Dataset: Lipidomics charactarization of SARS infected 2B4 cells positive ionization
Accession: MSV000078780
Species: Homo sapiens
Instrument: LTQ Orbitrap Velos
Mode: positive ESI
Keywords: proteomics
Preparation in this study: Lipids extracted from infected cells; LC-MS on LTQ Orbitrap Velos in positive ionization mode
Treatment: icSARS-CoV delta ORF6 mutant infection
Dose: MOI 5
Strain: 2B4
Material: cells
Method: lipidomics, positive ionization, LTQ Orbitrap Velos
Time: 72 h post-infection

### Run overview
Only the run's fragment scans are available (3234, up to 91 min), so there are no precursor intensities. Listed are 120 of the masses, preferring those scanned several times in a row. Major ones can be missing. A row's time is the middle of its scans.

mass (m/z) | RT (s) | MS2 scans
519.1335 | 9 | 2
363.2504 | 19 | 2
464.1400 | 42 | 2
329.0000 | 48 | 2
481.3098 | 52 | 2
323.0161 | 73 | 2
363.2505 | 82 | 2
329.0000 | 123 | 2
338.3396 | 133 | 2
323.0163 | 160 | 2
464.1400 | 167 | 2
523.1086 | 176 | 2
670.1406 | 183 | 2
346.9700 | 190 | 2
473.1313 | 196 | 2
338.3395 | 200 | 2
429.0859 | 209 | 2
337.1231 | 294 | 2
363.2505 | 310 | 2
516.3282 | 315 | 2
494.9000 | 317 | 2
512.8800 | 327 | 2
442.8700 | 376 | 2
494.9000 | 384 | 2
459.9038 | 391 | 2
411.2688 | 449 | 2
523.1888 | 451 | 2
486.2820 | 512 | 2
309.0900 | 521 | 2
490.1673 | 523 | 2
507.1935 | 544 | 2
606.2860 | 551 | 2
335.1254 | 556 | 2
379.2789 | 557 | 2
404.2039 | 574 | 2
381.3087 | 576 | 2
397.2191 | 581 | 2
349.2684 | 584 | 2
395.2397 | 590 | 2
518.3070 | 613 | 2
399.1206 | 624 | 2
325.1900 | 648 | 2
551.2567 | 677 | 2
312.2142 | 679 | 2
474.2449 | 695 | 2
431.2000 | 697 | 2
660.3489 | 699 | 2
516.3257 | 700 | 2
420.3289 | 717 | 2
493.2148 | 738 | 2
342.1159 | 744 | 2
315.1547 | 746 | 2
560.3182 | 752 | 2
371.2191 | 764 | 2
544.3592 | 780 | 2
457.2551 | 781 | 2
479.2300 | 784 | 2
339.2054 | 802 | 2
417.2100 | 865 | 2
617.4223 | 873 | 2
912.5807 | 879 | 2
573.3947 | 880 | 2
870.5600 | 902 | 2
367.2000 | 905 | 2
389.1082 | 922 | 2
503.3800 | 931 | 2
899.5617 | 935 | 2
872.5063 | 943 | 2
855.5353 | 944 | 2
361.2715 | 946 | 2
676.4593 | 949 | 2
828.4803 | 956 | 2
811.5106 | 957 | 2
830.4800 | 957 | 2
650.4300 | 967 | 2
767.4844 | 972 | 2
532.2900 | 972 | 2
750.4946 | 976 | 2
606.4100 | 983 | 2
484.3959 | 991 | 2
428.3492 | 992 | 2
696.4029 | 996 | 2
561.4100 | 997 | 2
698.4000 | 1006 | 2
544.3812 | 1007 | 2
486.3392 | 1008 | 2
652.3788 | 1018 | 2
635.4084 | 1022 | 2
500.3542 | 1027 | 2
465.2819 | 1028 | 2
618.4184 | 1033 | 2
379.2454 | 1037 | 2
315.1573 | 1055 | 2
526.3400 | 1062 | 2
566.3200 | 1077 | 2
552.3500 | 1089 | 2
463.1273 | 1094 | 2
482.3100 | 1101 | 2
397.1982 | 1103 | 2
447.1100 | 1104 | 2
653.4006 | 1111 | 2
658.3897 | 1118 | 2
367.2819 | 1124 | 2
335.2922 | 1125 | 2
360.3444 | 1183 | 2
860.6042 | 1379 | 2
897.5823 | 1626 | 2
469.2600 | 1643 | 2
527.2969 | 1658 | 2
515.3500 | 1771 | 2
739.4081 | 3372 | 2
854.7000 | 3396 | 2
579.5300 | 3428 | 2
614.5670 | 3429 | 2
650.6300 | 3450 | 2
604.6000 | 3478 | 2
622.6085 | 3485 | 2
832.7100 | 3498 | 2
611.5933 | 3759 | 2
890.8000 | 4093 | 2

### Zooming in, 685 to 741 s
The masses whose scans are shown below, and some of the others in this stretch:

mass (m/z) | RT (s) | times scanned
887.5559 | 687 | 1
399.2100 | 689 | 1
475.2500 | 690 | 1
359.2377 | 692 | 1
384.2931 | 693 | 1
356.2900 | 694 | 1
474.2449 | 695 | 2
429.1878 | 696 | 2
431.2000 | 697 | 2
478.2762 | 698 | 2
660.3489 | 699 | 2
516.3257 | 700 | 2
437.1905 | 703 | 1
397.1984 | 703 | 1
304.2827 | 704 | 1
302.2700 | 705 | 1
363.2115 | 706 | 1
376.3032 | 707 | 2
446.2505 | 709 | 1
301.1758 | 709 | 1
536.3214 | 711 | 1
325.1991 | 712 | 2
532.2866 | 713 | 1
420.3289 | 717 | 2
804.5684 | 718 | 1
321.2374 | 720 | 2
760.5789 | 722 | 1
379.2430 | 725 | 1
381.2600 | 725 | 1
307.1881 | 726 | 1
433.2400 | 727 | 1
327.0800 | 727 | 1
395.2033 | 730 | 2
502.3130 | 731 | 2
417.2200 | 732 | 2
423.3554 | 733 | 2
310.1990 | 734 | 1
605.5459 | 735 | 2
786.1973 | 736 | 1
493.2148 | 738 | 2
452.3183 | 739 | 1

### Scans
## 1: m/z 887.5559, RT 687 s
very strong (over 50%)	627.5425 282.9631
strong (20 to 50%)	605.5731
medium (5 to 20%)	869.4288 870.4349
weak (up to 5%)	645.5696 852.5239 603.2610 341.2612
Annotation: A weak lead: PI 38:4, C47H83O13P, [M+H]+. A better scan would help confirm this.

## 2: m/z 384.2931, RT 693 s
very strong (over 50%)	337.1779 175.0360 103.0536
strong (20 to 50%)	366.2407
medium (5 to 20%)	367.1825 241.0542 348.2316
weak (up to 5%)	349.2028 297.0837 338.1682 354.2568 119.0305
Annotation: Composition C18H42NO7+; not identified further. A better scan would help confirm this. Some main peaks are unassigned, so the spectrum may be mixed.

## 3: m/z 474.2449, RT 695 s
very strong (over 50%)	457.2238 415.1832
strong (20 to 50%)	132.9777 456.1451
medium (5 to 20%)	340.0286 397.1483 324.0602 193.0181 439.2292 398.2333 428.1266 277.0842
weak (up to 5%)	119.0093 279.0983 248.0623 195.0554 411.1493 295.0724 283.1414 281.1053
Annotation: Tentative composition C26H36NO7+. A better scan would help confirm this. Some main peaks are unassigned, so the spectrum may be mixed.

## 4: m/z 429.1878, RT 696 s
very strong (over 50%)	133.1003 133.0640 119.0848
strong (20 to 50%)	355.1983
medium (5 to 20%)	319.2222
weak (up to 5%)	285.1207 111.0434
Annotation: Tentative composition C24H29O7+.
Peaks:
111.0434 = C6H7O2+
119.0848 = C9H11+
133.0640 = C9H9O+
133.1003 = C10H13+

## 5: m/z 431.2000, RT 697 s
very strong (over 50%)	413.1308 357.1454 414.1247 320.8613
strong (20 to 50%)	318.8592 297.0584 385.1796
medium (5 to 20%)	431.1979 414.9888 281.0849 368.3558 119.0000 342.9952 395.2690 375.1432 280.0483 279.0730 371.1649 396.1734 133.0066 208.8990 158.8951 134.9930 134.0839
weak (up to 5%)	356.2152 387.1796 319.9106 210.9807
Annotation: Tentative composition C22H32NaO7+. A better scan would help confirm this. Some main peaks are unassigned, so the spectrum may be mixed.

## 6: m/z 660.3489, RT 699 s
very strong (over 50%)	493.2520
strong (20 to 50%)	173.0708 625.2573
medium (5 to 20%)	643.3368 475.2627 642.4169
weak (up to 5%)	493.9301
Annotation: Likely CC(C)(c1ccc(OCC(O)CO)cc1)c1ccc(OCC(O)COc2ccc(C(C)(C)c3ccc(OCC4CO4)cc3)cc2)cc1 (C39H46O8, [M+NH4]+). Class: Benzene and substituted derivatives. A better scan would help confirm this.
Peaks:
475.2627 = C27H39O7+
493.2520 = C30H37O6+
Possible structures for C39H46O8 [M+NH4]+ (probability):
0.72 CC(C)(c1ccc(OCC(O)CO)cc1)c1ccc(OCC(O)COc2ccc(C(C)(C)c3ccc(OCC4CO4)cc3)cc2)cc1
0.28 other

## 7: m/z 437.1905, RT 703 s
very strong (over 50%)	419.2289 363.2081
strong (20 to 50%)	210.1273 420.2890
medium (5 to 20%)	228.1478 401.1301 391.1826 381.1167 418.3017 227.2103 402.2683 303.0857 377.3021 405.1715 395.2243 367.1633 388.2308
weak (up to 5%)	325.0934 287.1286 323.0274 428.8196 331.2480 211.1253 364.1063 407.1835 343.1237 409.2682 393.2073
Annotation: Tentative composition C24H30NaO6+. A better scan would help confirm this.

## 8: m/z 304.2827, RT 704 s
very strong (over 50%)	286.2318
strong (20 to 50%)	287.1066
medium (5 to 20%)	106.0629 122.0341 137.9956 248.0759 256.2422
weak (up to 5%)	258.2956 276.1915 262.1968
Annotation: Tentative composition C17H38NO3+. A better scan would help confirm this. Some main peaks are unassigned, so the spectrum may be mixed.

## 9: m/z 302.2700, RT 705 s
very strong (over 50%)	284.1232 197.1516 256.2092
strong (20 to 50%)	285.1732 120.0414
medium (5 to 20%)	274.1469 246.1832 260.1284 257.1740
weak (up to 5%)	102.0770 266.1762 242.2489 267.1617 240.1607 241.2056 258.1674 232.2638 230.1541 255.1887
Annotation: Tentative composition C17H36NO3+. A better scan would help confirm this. Some main peaks are unassigned, so the spectrum may be mixed.

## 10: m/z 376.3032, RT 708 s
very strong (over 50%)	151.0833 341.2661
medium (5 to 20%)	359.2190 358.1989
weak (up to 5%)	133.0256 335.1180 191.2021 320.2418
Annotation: Tentative composition C20H42NO5+. A better scan would help confirm this.
Peaks:
341.2661 = C20H37O4+ loss of H2O + NH3

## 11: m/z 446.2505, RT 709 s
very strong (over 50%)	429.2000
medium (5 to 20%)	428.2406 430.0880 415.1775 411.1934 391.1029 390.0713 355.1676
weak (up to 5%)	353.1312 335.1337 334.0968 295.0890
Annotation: Tentative composition C25H36NO6+. A better scan would help confirm this. Some main peaks are unassigned, so the spectrum may be mixed.

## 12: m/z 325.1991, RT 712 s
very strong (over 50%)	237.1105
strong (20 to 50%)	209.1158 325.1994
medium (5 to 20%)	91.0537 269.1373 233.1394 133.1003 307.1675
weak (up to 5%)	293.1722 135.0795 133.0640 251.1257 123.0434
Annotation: Tentative composition C18H29O5+. A better scan would help confirm this.
Peaks:
91.0537 = C7H7+
133.0640 = C9H9O+
133.1003 = C10H13+
135.0795 = C9H11O+
209.1158 = C12H17O3+
233.1394 = C11H21O5+ loss of C7H8
237.1105 = C13H17O4+ loss of C5H12O
269.1373 = C14H21O5+ loss of C4H8
293.1722 = C17H25O4+ loss of CH4O
325.1994 = C18H29O5+ (precursor)

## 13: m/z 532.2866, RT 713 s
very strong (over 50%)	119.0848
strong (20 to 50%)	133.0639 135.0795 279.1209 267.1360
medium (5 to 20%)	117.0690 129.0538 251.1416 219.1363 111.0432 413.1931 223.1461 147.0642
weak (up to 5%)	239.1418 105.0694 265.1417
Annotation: Tentative formulas, best first: C29H42NO8+ 0.14. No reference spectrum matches.

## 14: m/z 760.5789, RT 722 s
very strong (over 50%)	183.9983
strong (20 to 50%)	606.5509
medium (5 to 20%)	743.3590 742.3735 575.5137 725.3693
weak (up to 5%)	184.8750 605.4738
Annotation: C42H83NO8P+; most likely C42H82NO8P as [M+H]+. No structure assigned. Class: Glycerophospholipids.
Peaks:
183.9983 = C3H7NO6P+
606.5509 = C35H77NO4P+
Possible structures for C42H82NO8P [M+H]+ (probability):
0.09 PE-NMe(18:0/18:1(9Z)), CCCCCCCCC=CCCCCCCCC(=O)OC(COC(=O)CCCCCCCCCCCCCCCCC)COP(=O)(O)OCCNC
0.08 CCCCCCC=CCCCCCCCCCCCC(=O)OC(COC(=O)CCCCCCCCCCCCCCC)COP(=O)(O)OCCNC
0.83 other

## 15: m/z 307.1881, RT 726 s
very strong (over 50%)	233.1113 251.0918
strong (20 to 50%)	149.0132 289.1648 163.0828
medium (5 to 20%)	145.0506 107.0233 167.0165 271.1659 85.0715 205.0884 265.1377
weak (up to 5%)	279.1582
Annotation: Tentative composition C18H27O4+. A better scan would help confirm this. Some main peaks are unassigned, so the spectrum may be mixed.

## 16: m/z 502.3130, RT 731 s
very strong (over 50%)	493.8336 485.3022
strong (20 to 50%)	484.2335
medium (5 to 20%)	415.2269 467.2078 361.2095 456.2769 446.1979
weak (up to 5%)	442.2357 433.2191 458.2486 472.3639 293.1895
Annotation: Tentative composition C29H44NO6+. A better scan would help confirm this. Some main peaks are unassigned, so the spectrum may be mixed.

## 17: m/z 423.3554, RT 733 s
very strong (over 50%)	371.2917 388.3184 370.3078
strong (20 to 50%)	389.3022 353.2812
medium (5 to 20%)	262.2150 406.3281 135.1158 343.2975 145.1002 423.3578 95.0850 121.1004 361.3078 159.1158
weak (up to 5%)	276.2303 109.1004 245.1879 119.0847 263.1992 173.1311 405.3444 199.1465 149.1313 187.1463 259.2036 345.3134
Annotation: Neutral losses: NH3 to 406.3281, H2O + NH3 to 388.3184. Tentative formulas, best first: C25H47N2O3+ 0.88. The first would be C25H46N2O3 as [M+H]+. Under C25H47N2O3+: fragment formulas: 406.3281 C25H44NO3+, 388.3184 C25H42NO2+, 370.3078 C25H40NO+, 361.3078 C24H41O2+, 353.2812 C20H37N2O3+, 276.2303 C18H30NO+, 263.1992 C17H27O2+, 262.2150 C17H28NO+, 159.1158 C12H15+, 145.1002 C11H13+, 135.1158 C10H15+, 121.1004 C9H13+, 119.0847 C9H11+, 109.1004 C8H13+, 95.0850 C7H11+. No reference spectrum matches.

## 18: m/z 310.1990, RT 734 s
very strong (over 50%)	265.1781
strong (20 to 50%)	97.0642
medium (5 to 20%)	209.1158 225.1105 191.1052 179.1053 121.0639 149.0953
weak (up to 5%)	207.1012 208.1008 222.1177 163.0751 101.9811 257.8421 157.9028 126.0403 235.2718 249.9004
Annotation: Composition C17H28NO4+; not identified further.
Peaks:
97.0642 = C6H9O+
121.0639 = C8H9O+
149.0953 = C10H13O+
179.1053 = C11H15O2+
191.1052 = C12H15O2+
207.1012 = C12H15O3+
209.1158 = C12H17O3+
225.1105 = C12H17O4+ loss of C5H11N
265.1781 = C16H25O3+ loss of CH3NO

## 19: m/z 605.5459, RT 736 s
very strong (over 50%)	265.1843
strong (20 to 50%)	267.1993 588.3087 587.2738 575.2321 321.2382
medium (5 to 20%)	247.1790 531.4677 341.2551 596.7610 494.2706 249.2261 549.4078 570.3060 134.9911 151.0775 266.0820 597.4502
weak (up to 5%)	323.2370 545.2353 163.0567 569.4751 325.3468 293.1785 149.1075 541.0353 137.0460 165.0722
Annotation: Composition C39H73O4+; not identified further. A better scan would help confirm this.

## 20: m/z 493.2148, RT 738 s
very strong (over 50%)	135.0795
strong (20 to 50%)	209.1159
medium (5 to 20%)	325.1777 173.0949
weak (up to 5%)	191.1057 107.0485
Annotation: Tentative composition C27H34NaO7+. Another ion of the same compound would help confirm this.
Peaks:
135.0795 = C9H11O+

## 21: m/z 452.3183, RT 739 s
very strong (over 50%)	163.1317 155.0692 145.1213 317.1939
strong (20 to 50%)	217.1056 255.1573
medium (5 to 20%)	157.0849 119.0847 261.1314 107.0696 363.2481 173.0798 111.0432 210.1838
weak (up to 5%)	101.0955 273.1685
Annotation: Likely Bis[2-(2-butoxyethoxy)ethyl] hexandioate, CCCCOCCOCCOC(=O)CCCCC(=O)OCCOCCOCCCC (C22H42O8, [M+NH4]+).
Peaks:
101.0955 = C6H13O+
107.0696 = C4H11O3+
111.0432 = C6H7O2+
119.0847 = C9H11+
145.1213 = C8H17O2+
155.0692 = C8H11O3+
157.0849 = C8H13O3+
163.1317 = C8H19O3+
173.0798 = C8H13O4+
210.1838 = C13H24NO+
217.1056 = C10H17O5+
363.2481 = C22H35O4+
Possible structures for C22H42O8 [M+NH4]+ (probability):
0.72 Bis[2-(2-butoxyethoxy)ethyl] hexandioate, CCCCOCCOCCOC(=O)CCCCC(=O)OCCOCCOCCCC
0.07 bis[2-[2-(2-methylpropoxy)ethoxy]ethyl] hexanedioate, CC(C)COCCOCCOC(=O)CCCCC(=O)OCCOCCOCC(C)C
0.03 bis[2-(2-butoxyethoxy)ethyl] 3-methylpentanedioate, CCCCOCCOCCOC(=O)CC(C)CC(=O)OCCOCCOCCCC
0.18 other

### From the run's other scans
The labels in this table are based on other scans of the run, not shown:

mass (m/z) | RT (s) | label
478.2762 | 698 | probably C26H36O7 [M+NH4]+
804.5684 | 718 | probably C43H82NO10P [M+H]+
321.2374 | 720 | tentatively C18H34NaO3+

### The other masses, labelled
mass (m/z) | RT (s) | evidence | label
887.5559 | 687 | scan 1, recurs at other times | tentatively PI 38:4, C47H83O13P [M+H]+ (perhaps background, or a peak's tail)
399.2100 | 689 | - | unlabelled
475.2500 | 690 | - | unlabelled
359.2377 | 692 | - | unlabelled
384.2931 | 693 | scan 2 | probably C18H42NO7+ (the spectrum may be mixed)
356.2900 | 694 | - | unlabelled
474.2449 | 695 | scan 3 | tentatively C26H36NO7+ (the spectrum may be mixed)
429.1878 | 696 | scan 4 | tentatively C24H29O7+
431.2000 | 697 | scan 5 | tentatively C22H32NaO7+ (the spectrum may be mixed)
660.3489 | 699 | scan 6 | likely CC(C)(c1ccc(OCC(O)CO)cc1)c1ccc(OCC(O)COc2ccc(C(C)(C)c3ccc(OCC4CO4)cc3)cc2)cc1, C39H46O8 [M+NH4]+, usually a lab contaminant
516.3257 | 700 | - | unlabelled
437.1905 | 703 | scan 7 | tentatively C24H30NaO6+
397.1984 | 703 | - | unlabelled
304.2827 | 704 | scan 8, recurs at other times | tentatively C17H38NO3+ (the spectrum may be mixed) (perhaps background, or a peak's tail)
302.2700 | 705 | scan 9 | tentatively C17H36NO3+ (the spectrum may be mixed)
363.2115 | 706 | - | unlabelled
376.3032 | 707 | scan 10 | tentatively C20H42NO5+
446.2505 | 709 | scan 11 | tentatively C25H36NO6+ (the spectrum may be mixed)
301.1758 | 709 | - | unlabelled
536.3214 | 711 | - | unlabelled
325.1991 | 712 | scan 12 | tentatively C18H29O5+
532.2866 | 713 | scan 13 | unlabelled
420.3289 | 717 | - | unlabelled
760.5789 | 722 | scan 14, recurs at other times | probably C42H82NO8P [M+H]+ (perhaps background, or a peak's tail)
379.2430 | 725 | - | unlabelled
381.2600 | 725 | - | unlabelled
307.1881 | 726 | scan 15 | tentatively C18H27O4+ (the spectrum may be mixed)
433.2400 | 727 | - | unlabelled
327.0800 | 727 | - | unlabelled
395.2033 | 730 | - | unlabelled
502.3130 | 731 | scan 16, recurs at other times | tentatively C29H44NO6+ (the spectrum may be mixed) (perhaps background, or a peak's tail)
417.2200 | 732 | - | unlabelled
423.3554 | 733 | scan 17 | unlabelled
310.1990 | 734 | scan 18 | C17H28NO4+
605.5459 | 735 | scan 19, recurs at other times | probably C39H73O4+ (perhaps background, or a peak's tail)
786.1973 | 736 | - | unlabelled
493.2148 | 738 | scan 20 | tentatively C27H34NaO7+
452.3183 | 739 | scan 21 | likely Bis[2-(2-butoxyethoxy)ethyl] hexandioate, C22H42O8 [M+NH4]+, usually a lab contaminant